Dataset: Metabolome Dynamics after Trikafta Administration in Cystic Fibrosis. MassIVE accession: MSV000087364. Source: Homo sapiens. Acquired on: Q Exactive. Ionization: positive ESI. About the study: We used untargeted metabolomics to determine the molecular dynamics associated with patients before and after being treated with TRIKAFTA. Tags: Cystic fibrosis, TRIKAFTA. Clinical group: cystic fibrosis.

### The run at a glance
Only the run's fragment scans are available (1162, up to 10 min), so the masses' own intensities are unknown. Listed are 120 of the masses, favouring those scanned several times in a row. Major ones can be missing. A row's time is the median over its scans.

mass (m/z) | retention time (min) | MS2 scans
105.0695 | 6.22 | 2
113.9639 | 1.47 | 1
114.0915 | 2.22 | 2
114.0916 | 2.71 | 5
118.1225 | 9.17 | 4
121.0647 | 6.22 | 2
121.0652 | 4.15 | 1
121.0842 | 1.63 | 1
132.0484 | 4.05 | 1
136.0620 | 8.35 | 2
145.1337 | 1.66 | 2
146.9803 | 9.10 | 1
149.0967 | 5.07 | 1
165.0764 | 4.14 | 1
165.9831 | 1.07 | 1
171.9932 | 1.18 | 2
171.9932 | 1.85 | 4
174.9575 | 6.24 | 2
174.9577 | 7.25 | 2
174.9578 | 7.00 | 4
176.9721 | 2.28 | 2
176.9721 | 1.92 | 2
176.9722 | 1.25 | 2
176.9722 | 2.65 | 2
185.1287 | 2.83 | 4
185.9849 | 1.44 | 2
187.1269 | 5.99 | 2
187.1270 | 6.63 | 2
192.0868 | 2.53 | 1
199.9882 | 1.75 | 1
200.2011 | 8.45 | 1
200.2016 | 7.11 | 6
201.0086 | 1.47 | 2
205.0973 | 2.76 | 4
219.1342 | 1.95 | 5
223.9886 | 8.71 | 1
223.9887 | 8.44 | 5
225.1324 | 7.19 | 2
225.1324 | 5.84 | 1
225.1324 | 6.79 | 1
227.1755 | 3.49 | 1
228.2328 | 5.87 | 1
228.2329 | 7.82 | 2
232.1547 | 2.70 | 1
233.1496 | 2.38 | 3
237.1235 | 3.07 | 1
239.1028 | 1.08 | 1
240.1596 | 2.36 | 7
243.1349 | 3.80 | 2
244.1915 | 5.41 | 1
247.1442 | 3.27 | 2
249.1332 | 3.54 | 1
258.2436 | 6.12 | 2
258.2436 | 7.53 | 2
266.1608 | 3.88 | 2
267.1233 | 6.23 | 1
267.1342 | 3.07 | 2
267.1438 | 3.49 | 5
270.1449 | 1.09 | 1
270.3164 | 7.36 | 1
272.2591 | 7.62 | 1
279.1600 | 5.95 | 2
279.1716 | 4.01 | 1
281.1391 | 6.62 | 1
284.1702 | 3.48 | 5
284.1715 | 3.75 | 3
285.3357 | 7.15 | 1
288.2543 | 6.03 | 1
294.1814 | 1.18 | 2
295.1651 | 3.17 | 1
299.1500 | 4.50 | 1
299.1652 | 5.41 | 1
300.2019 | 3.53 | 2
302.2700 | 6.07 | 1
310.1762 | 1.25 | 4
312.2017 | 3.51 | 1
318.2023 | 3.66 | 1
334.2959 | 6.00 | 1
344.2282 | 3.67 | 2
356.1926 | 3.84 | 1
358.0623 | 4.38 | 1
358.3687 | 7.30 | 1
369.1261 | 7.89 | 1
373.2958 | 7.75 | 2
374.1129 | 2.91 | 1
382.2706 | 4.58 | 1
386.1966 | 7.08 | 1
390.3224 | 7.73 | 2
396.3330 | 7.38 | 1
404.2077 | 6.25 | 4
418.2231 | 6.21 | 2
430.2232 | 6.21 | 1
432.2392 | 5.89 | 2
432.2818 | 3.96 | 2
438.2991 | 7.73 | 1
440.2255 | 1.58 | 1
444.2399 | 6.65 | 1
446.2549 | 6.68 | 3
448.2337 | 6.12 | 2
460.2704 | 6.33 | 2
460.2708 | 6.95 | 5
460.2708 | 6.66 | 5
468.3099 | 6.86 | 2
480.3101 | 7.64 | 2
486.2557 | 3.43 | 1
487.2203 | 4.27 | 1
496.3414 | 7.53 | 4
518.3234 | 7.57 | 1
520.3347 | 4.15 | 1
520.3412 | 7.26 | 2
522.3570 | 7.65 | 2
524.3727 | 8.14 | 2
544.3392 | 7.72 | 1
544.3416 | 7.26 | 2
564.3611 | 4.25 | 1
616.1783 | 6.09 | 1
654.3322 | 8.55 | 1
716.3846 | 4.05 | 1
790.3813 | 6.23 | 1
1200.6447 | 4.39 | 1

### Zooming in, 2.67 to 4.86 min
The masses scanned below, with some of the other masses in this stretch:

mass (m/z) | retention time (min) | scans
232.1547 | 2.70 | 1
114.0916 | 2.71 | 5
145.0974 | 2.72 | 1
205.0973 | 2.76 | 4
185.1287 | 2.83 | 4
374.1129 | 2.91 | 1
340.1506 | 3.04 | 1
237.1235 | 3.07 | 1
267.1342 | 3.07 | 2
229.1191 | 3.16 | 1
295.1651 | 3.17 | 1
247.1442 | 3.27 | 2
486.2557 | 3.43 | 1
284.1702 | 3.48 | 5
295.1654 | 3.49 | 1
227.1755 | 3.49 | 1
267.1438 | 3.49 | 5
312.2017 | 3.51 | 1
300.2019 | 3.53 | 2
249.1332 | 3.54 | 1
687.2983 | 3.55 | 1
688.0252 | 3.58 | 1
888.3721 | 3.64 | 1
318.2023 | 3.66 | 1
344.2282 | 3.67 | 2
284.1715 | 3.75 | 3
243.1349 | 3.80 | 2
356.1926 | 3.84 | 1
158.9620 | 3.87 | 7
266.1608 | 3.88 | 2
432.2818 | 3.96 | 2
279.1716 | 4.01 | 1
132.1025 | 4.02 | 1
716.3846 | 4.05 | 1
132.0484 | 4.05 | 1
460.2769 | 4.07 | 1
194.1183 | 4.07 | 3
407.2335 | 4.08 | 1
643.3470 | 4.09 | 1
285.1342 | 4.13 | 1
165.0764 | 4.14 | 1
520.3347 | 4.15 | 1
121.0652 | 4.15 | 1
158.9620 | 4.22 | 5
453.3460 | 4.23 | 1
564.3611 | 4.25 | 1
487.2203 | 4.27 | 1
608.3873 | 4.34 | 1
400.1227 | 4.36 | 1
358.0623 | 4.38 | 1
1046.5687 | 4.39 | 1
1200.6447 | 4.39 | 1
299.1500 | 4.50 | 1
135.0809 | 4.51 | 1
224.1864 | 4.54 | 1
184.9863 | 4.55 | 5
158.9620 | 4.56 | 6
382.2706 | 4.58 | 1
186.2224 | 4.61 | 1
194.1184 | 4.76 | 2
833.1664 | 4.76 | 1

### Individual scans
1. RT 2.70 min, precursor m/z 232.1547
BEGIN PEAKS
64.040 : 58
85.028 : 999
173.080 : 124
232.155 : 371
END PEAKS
Composition C11H22NO4+; not identified further.
Assigned peaks:
  m/z 64.040 CH6NO2+ loss of C10H16O2
  m/z 85.028 C4H5O2+ loss of C7H17NO2
  m/z 232.155 precursor

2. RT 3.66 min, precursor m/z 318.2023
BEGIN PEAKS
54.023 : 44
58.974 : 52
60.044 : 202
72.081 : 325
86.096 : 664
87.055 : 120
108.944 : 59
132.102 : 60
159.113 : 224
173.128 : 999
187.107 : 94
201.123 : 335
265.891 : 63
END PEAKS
C14H28N3O5+; most likely C14H27N3O5 as [M+H]+. No structure assigned. Class: Carboxylic acids and derivatives.
Assigned peaks:
  m/z 60.044 C2H6NO+
  m/z 72.081 C4H10N+
  m/z 86.096 C5H12N+
  m/z 87.055 C3H7N2O+
  m/z 132.102 C6H14NO2+ loss of C8H14N2O3
  m/z 159.113 C7H15N2O2+ loss of C7H13NO3
  m/z 173.128 C8H17N2O2+ loss of C6H11NO3
  m/z 187.107 C8H15N2O3+ loss of C6H13NO2
Candidates for C14H27N3O5 [M+H]+, with the chance of each:
  Ser-Val-Ile, CCC(C)C(NC(=O)C(NC(=O)C(N)CO)C(C)C)C(=O)O (0.20)
  Ser-Val-Leu, CC(C)CC(NC(=O)C(NC(=O)C(N)CO)C(C)C)C(=O)O (0.15)
  Ser-Leu-Val, CC(C)CC(NC(=O)C(N)CO)C(=O)NC(C(=O)O)C(C)C (0.07)
  something else (0.58)

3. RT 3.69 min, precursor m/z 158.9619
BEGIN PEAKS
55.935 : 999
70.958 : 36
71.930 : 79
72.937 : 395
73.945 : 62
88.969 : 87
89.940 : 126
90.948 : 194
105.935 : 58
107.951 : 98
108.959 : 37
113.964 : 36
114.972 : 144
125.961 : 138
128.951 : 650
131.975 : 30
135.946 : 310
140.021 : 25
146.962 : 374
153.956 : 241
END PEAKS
Likely salt cluster ion.

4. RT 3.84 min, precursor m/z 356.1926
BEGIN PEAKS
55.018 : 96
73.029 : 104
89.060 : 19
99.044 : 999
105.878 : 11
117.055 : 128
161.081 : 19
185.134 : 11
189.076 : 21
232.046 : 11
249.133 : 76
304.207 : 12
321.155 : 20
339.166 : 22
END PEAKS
[M+NH4]+ of C14H26O9; best candidate, uncertain: O=C(O)CCOCCOCCOCCOCCOCCC(=O)O. Class: Carboxylic acids and derivatives.
Assigned peaks:
  m/z 55.018 C3H3O+
  m/z 73.029 C3H5O2+
  m/z 99.044 C5H7O2+
  m/z 117.055 C5H9O3+
  m/z 249.133 C11H21O6+ loss of C3H9NO3
Candidates for C14H26O9 [M+NH4]+, with the chance of each:
  O=C(O)CCOCCOCCOCCOCCOCCC(=O)O (0.52)
  something else (0.48)

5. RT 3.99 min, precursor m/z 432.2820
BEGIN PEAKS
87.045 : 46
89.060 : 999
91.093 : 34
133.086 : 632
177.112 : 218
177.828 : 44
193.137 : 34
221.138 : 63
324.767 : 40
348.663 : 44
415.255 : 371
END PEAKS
[M+NH4]+ of C18H38O10, probably Nonaethylene glycol, OCCOCCOCCOCCOCCOCCOCCOCCOCCO. Class: Organooxygen compounds.
Assigned peaks:
  m/z 87.045 C4H7O2+
  m/z 89.060 C4H9O2+ (*CCOCCO)
  m/z 133.086 C6H13O3+ (*CCOCCOCCO)
  m/z 177.112 C8H17O4+ (*CCOCCOCCOCCO)
  m/z 221.138 C10H21O5+ (*CCOCCOCCOCCOCCO)
  m/z 415.255 C18H39O10+ loss of NH3
Candidates for C18H38O10 [M+NH4]+, with the chance of each:
  Nonaethylene glycol, OCCOCCOCCOCCOCCOCCOCCOCCOCCO (0.87)
  something else (0.13)

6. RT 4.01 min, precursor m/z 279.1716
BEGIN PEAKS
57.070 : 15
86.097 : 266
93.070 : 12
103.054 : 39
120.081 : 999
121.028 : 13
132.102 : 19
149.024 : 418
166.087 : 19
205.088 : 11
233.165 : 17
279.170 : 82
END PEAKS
C15H23N2O3+; most likely C15H22N2O3 as [M+H]+. No structure assigned. Class: Carboxylic acids and derivatives.
Assigned peaks:
  m/z 86.097 C5H12N+ loss of C10H11NO3
  m/z 120.081 C8H10N+ loss of C7H13NO3
  m/z 149.024 C8H5O3+ loss of C7H18N2
  m/z 279.170 precursor
Candidates for C15H22N2O3 [M+H]+, with the chance of each:
  H-Leu-Phe-OH, CC(C)CC(N)C(=O)NC(Cc1ccccc1)C(=O)O (0.12)
  H-Phe-Leu-OH, CC(C)CC(NC(=O)C(N)Cc1ccccc1)C(=O)O (0.06)
  H-Ile-Phe, CCC(C)C(N)C(=O)NC(Cc1ccccc1)C(=O)O (0.05)
  Phenylalanylisoleucine, CCC(C)C(NC(=O)C(N)Cc1ccccc1)C(=O)O (0.03)
  something else (0.74)

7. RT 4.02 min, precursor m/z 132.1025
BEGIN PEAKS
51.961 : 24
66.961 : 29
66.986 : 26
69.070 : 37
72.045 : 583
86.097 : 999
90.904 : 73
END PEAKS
Tentatively Leucine, CC(C)CC(N)C(=O)O or a related isomer (C6H13NO2, [M+H]+).
Assigned peaks:
  m/z 72.045 C3H6NO+ loss of C3H8O
  m/z 86.097 C5H12N+ loss of CH2O2

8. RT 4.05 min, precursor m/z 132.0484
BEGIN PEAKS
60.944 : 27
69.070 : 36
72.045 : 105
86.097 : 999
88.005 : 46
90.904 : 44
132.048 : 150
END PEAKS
Tentative composition C5H10NOS+. A better scan would help confirm this. Some main peaks are unassigned, so the spectrum may be mixed.

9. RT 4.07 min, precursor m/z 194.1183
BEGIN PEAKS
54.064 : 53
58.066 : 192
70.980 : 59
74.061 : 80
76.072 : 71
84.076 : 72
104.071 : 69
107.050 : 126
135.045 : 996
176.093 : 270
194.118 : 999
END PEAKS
[M]+ of C11H16NO2; best candidate, uncertain: (4-carboxyphenyl)methyl-trimethylazanium, C[N+](C)(C)Cc1ccc(C(=O)O)cc1.
Assigned peaks:
  m/z 58.066 C3H8N+ loss of C8H8O2
  m/z 74.061 C3H8NO+ loss of C8H8O
  m/z 104.071 C4H10NO2+ loss of C7H6
  m/z 107.050 C7H7O+ loss of C4H9NO
  m/z 135.045 C8H7O2+ loss of C3H9N
  m/z 194.118 precursor
Candidates for C11H16NO2 [M]+, with the chance of each:
  (4-carboxyphenyl)methyl-trimethylazanium, C[N+](C)(C)Cc1ccc(C(=O)O)cc1 (0.54)
  (3-carboxyphenyl)methyl-trimethylazanium, C[N+](C)(C)Cc1cccc(C(=O)O)c1 (0.06)
  something else (0.40)

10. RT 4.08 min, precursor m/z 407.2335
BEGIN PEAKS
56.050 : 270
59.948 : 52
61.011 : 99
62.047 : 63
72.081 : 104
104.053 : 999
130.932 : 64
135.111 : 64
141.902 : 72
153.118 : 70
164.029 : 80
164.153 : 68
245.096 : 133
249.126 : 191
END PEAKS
Tentative composition C17H35N4O5S+.
Assigned peaks:
  m/z 56.050 C3H6N+
  m/z 61.011 C2H5S+
  m/z 72.081 C4H10N+
  m/z 104.053 C4H10NS+
  m/z 164.029 C7H6N3S+
  m/z 245.096 C10H17N2O3S+ loss of C7H18N2O2
  m/z 249.126 C10H21N2O3S+ loss of C7H14N2O2

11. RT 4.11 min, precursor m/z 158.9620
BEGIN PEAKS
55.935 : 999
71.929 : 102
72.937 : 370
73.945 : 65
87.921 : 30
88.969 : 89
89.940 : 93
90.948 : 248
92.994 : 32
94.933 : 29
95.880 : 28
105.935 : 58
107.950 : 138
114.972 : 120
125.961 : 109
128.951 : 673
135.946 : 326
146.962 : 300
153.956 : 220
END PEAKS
Likely salt cluster ion.

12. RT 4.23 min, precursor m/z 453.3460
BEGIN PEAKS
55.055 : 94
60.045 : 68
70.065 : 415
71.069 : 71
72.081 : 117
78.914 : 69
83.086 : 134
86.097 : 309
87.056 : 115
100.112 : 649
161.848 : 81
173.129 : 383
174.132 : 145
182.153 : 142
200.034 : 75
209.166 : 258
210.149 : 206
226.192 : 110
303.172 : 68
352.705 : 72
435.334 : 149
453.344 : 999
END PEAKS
Composition C24H45N4O4+; not identified further. A better scan would help confirm this.
Assigned peaks:
  m/z 55.055 C4H7+
  m/z 60.045 C2H6NO+
  m/z 70.065 C4H8N+
  m/z 72.081 C4H10N+
  m/z 83.086 C6H11+
  m/z 86.097 C5H12N+
  m/z 87.056 C3H7N2O+
  m/z 100.112 C6H14N+
  m/z 173.129 C8H17N2O2+
  m/z 182.153 C11H20NO+
  m/z 200.034 C11H6NO3+
  m/z 209.166 C12H21N2O+
  m/z 210.149 C12H20NO2+
  m/z 226.192 C12H24N3O+
  m/z 435.334 C24H43N4O3+ loss of H2O
  m/z 453.344 precursor

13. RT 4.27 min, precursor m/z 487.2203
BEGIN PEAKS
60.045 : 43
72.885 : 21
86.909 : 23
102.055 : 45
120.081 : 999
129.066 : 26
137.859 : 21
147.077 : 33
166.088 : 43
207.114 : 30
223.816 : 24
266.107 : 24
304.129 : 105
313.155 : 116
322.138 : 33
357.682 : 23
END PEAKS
C24H31N4O7+; most likely C24H30N4O7 as [M+H]+. No structure assigned. Class: Polypeptides.
Assigned peaks:
  m/z 60.045 C2H6NO+
  m/z 102.055 C4H8NO2+
  m/z 120.081 C8H10N+
  m/z 166.088 C9H12NO2+
  m/z 304.129 C15H18N3O4+ loss of C9H13NO3
  m/z 313.155 C18H21N2O3+ loss of C6H10N2O4
Candidates for C24H30N4O7 [M+H]+, with the chance of each:
  NC(CO)C(=O)NC(CO)C(=O)NC(Cc1ccccc1)C(=O)NC(Cc1ccccc1)C(=O)O (in silico) (0.21)
  something else (0.79)

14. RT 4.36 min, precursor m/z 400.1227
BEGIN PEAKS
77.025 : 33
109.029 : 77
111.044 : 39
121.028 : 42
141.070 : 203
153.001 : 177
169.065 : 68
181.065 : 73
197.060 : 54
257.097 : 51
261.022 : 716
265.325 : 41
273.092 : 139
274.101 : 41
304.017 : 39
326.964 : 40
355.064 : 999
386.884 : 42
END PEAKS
Tentative composition C21H22NO5S+.
Assigned peaks:
  m/z 109.029 C6H5O2+
  m/z 121.028 C7H5O2+
  m/z 141.070 C11H9+
  m/z 153.001 C7H5O2S+
  m/z 169.065 C12H9O+
  m/z 181.065 C13H9O+
  m/z 197.060 C13H9O2+
  m/z 257.097 C19H13O+
  m/z 261.022 C13H9O4S+ loss of C8H13NO
  m/z 273.092 C19H13O2+
  m/z 355.064 C19H15O5S+ loss of C2H7N

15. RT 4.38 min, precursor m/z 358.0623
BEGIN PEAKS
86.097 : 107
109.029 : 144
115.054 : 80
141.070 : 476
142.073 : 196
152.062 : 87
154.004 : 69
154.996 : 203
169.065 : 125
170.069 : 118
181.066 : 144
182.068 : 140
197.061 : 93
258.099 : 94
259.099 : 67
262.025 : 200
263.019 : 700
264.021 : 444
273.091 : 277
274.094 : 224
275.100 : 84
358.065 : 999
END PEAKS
Likely metal adduct ion.

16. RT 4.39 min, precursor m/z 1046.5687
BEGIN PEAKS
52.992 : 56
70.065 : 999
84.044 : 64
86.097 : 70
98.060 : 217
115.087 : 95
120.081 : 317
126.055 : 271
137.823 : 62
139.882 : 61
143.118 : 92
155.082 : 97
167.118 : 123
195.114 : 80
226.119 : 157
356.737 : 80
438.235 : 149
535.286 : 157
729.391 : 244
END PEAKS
Fragments with one fitting formula: 143.118 C7H15N2O+, 126.055 C6H8NO2+, 120.081 C8H10N+, 115.087 C5H11N2O+, 98.060 C5H8NO+, 86.097 C5H12N+, 84.044 C4H6NO+, 70.065 C4H8N+. Often a marker: 120.081 (phenylalanine immonium), 70.065 (proline immonium); isomers are possible.

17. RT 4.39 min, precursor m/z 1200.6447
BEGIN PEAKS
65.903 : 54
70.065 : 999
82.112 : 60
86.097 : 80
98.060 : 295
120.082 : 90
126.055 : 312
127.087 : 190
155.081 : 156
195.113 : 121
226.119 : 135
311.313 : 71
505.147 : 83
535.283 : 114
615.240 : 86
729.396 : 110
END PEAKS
Fragments with one fitting formula: 126.055 C6H8NO2+, 120.082 C8H10N+, 98.060 C5H8NO+, 86.097 C5H12N+, 70.065 C4H8N+. Often a marker: 70.065 (proline immonium); isomers are possible.

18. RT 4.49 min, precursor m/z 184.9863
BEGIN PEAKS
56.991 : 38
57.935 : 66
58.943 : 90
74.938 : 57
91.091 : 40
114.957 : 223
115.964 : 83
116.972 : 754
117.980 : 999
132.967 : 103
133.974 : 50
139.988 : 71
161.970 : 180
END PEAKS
Likely inorganic or metal-containing ion.

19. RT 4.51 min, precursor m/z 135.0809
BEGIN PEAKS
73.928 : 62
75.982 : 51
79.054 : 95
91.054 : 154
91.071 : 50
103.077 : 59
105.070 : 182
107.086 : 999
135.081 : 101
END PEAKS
C9H11O+; most likely C9H10O as [M+H]+. No structure assigned. Class: Benzene and substituted derivatives.
Assigned peaks:
  m/z 79.054 C6H7+ loss of C3H4O
  m/z 91.054 C7H7+ loss of C2H4O
  m/z 105.070 C8H9+ loss of CH2O
  m/z 107.086 C8H11+ loss of CO
  m/z 135.081 precursor
Candidates for C9H10O [M+H]+, with the chance of each:
  3,4-Dimethylbenzaldehyde, Cc1ccc(C=O)cc1C (0.15)
  2,4-Dimethylbenzaldehyde, Cc1ccc(C=O)c(C)c1 (0.07)
  3,5-Dimethylbenzaldehyde, Cc1cc(C)cc(C=O)c1 (0.04)
  something else (0.74)

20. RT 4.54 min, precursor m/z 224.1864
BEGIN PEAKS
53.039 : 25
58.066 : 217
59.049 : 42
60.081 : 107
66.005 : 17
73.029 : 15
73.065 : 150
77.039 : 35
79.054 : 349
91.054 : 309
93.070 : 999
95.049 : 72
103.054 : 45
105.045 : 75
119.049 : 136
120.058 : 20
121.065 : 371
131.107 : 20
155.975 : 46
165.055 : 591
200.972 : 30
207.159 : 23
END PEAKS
Tentative composition C10H26NO4+.
Assigned peaks:
  m/z 59.049 C3H7O+
  m/z 73.065 C4H9O+
  m/z 79.054 C6H7+
  m/z 91.054 C7H7+
  m/z 93.070 C7H9+
  m/z 95.049 C6H7O+

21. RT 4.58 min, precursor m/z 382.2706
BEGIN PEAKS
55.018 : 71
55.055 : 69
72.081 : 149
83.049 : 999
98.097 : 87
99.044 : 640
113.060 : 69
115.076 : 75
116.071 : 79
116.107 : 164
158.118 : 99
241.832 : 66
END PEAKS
C20H36N3O4+ fits the precursor's mass; [M+H]+ of C20H35N3O4. Structure not assigned.
Assigned peaks:
  m/z 55.018 C3H3O+
  m/z 55.055 C4H7+
  m/z 72.081 C4H10N+
  m/z 83.049 C5H7O+
  m/z 98.097 C6H12N+
  m/z 99.044 C5H7O2+
  m/z 113.060 C6H9O2+
  m/z 115.076 C6H11O2+
  m/z 116.071 C5H10NO2+
  m/z 116.107 C6H14NO+
  m/z 158.118 C8H16NO2+

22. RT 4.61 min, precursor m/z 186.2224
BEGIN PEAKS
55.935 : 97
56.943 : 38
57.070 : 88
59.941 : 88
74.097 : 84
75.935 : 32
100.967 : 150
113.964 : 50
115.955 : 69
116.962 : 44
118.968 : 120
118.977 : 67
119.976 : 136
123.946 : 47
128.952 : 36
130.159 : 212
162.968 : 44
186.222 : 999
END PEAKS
Composition C12H28N+; not identified further.

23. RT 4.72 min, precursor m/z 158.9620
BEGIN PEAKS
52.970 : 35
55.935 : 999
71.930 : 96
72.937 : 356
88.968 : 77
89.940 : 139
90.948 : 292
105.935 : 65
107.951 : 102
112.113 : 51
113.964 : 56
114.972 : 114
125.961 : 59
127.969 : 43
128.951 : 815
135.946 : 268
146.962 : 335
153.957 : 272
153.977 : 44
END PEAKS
Likely salt cluster ion.

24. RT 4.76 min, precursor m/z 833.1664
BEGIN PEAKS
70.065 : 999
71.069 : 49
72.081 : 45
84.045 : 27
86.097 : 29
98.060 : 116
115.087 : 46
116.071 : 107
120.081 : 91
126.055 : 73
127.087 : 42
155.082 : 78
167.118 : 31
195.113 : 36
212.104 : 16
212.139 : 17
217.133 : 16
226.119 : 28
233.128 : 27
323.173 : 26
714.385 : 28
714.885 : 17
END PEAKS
Fragments with one fitting formula: 126.055 C6H8NO2+, 120.081 C8H10N+, 116.071 C5H10NO2+, 98.060 C5H8NO+, 70.065 C4H8N+. Often a marker: 70.065 (proline immonium); isomers are possible.

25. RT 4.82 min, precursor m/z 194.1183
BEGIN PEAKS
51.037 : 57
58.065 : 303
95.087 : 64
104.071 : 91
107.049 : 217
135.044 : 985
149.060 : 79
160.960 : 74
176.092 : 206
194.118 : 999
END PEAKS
[M]+ of C11H16NO2; best candidate, uncertain: (4-carboxyphenyl)methyl-trimethylazanium, C[N+](C)(C)Cc1ccc(C(=O)O)cc1.
Assigned peaks:
  m/z 58.065 C3H8N+ loss of C8H8O2
  m/z 95.087 C7H11+ loss of C4H5NO2
  m/z 104.071 C4H10NO2+ loss of C7H6
  m/z 107.049 C7H7O+ loss of C4H9NO
  m/z 135.044 C8H7O2+ loss of C3H9N
  m/z 149.060 C9H9O2+ loss of C2H7N
  m/z 194.118 precursor
Candidates for C11H16NO2 [M]+, with the chance of each:
  (4-carboxyphenyl)methyl-trimethylazanium, C[N+](C)(C)Cc1ccc(C(=O)O)cc1 (0.55)
  (3-carboxyphenyl)methyl-trimethylazanium, C[N+](C)(C)Cc1cccc(C(=O)O)c1 (0.06)
  something else (0.39)

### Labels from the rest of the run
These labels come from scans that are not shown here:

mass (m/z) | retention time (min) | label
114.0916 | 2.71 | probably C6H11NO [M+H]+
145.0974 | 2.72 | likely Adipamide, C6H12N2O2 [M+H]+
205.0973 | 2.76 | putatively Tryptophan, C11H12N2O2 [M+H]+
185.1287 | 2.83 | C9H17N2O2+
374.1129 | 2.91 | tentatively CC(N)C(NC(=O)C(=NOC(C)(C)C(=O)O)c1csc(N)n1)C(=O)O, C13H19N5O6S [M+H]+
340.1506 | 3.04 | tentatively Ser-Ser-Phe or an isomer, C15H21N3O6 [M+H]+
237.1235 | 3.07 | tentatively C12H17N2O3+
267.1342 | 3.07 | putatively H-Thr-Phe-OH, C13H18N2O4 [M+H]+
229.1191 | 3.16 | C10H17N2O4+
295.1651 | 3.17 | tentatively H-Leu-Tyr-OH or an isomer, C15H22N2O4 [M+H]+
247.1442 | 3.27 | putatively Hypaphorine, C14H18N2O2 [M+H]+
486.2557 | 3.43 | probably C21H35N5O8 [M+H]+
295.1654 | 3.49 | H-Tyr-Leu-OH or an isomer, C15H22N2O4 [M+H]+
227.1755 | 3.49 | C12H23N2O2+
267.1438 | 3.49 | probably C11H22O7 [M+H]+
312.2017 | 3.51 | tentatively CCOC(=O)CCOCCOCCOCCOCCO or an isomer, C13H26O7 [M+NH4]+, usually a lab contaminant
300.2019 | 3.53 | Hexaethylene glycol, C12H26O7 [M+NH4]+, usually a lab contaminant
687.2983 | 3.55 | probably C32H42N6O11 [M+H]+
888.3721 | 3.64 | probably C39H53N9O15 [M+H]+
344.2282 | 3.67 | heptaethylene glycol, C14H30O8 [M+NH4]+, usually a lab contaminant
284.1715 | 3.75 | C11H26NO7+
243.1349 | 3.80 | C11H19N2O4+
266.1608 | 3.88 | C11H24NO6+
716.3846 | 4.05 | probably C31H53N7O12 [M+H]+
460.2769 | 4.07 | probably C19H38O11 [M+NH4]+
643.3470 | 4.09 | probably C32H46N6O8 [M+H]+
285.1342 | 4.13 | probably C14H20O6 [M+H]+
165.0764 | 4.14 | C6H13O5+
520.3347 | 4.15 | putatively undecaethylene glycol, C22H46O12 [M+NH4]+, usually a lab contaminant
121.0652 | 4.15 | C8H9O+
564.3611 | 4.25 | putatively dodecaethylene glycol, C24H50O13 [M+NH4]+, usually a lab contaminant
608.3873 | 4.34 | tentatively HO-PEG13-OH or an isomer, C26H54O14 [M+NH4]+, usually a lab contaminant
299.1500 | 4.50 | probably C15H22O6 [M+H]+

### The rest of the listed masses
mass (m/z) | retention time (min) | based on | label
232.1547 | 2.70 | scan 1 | C11H22NO4+
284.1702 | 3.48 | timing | probably [M+NH4]+ of the molecule that gives 267.1438 (C11H22O7)
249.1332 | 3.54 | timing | probably [M+H-H2O]+ of the molecule that gives 267.1438 (C11H22O7)
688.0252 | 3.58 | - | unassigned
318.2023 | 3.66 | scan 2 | probably C14H27N3O5 [M+H]+
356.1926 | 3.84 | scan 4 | tentatively O=C(O)CCOCCOCCOCCOCCOCCC(=O)O, C14H26O9 [M+NH4]+, usually a lab contaminant
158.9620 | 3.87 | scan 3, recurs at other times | probably a salt cluster ion (perhaps background, or a peak's tail)
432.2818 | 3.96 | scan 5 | likely Nonaethylene glycol, C18H38O10 [M+NH4]+, usually a lab contaminant
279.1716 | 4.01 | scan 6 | probably C15H22N2O3 [M+H]+
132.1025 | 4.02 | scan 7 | tentatively Leucine or an isomer, C6H13NO2 [M+H]+
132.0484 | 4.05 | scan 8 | tentatively C5H10NOS+ (the spectrum may be mixed)
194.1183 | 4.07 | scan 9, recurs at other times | tentatively (4-carboxyphenyl)methyl-trimethylazanium, C11H16NO2 [M]+, usually a lab contaminant (perhaps background, or a peak's tail)
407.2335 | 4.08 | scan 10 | tentatively C17H35N4O5S+
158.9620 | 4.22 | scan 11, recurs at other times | probably a salt cluster ion (perhaps background, or a peak's tail)
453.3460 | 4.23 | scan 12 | probably C24H45N4O4+
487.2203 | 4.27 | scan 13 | probably C24H30N4O7 [M+H]+
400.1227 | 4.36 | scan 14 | tentatively C21H22NO5S+
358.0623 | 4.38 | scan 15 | probably a metal adduct ion
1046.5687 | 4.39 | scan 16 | unassigned
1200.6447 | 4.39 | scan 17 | unassigned
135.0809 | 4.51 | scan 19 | probably C9H10O [M+H]+
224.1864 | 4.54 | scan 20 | tentatively C10H26NO4+
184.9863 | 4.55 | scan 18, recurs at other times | probably an inorganic or metal-containing ion (perhaps background, or a peak's tail)
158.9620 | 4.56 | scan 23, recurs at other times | probably a salt cluster ion (perhaps background, or a peak's tail)
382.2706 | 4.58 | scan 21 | probably C20H35N3O4 [M+H]+
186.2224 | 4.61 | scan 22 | probably C12H28N+
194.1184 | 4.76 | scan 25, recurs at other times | tentatively (4-carboxyphenyl)methyl-trimethylazanium, C11H16NO2 [M]+, usually a lab contaminant (perhaps background, or a peak's tail)
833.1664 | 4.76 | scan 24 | unassigned

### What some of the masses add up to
- At 3.49 min, 3 masses probably come from one molecule, C11H22O7: 267.1438 [M+H]+, 284.1702 [M+NH4]+ and 249.1332 [M+H-H2O]+.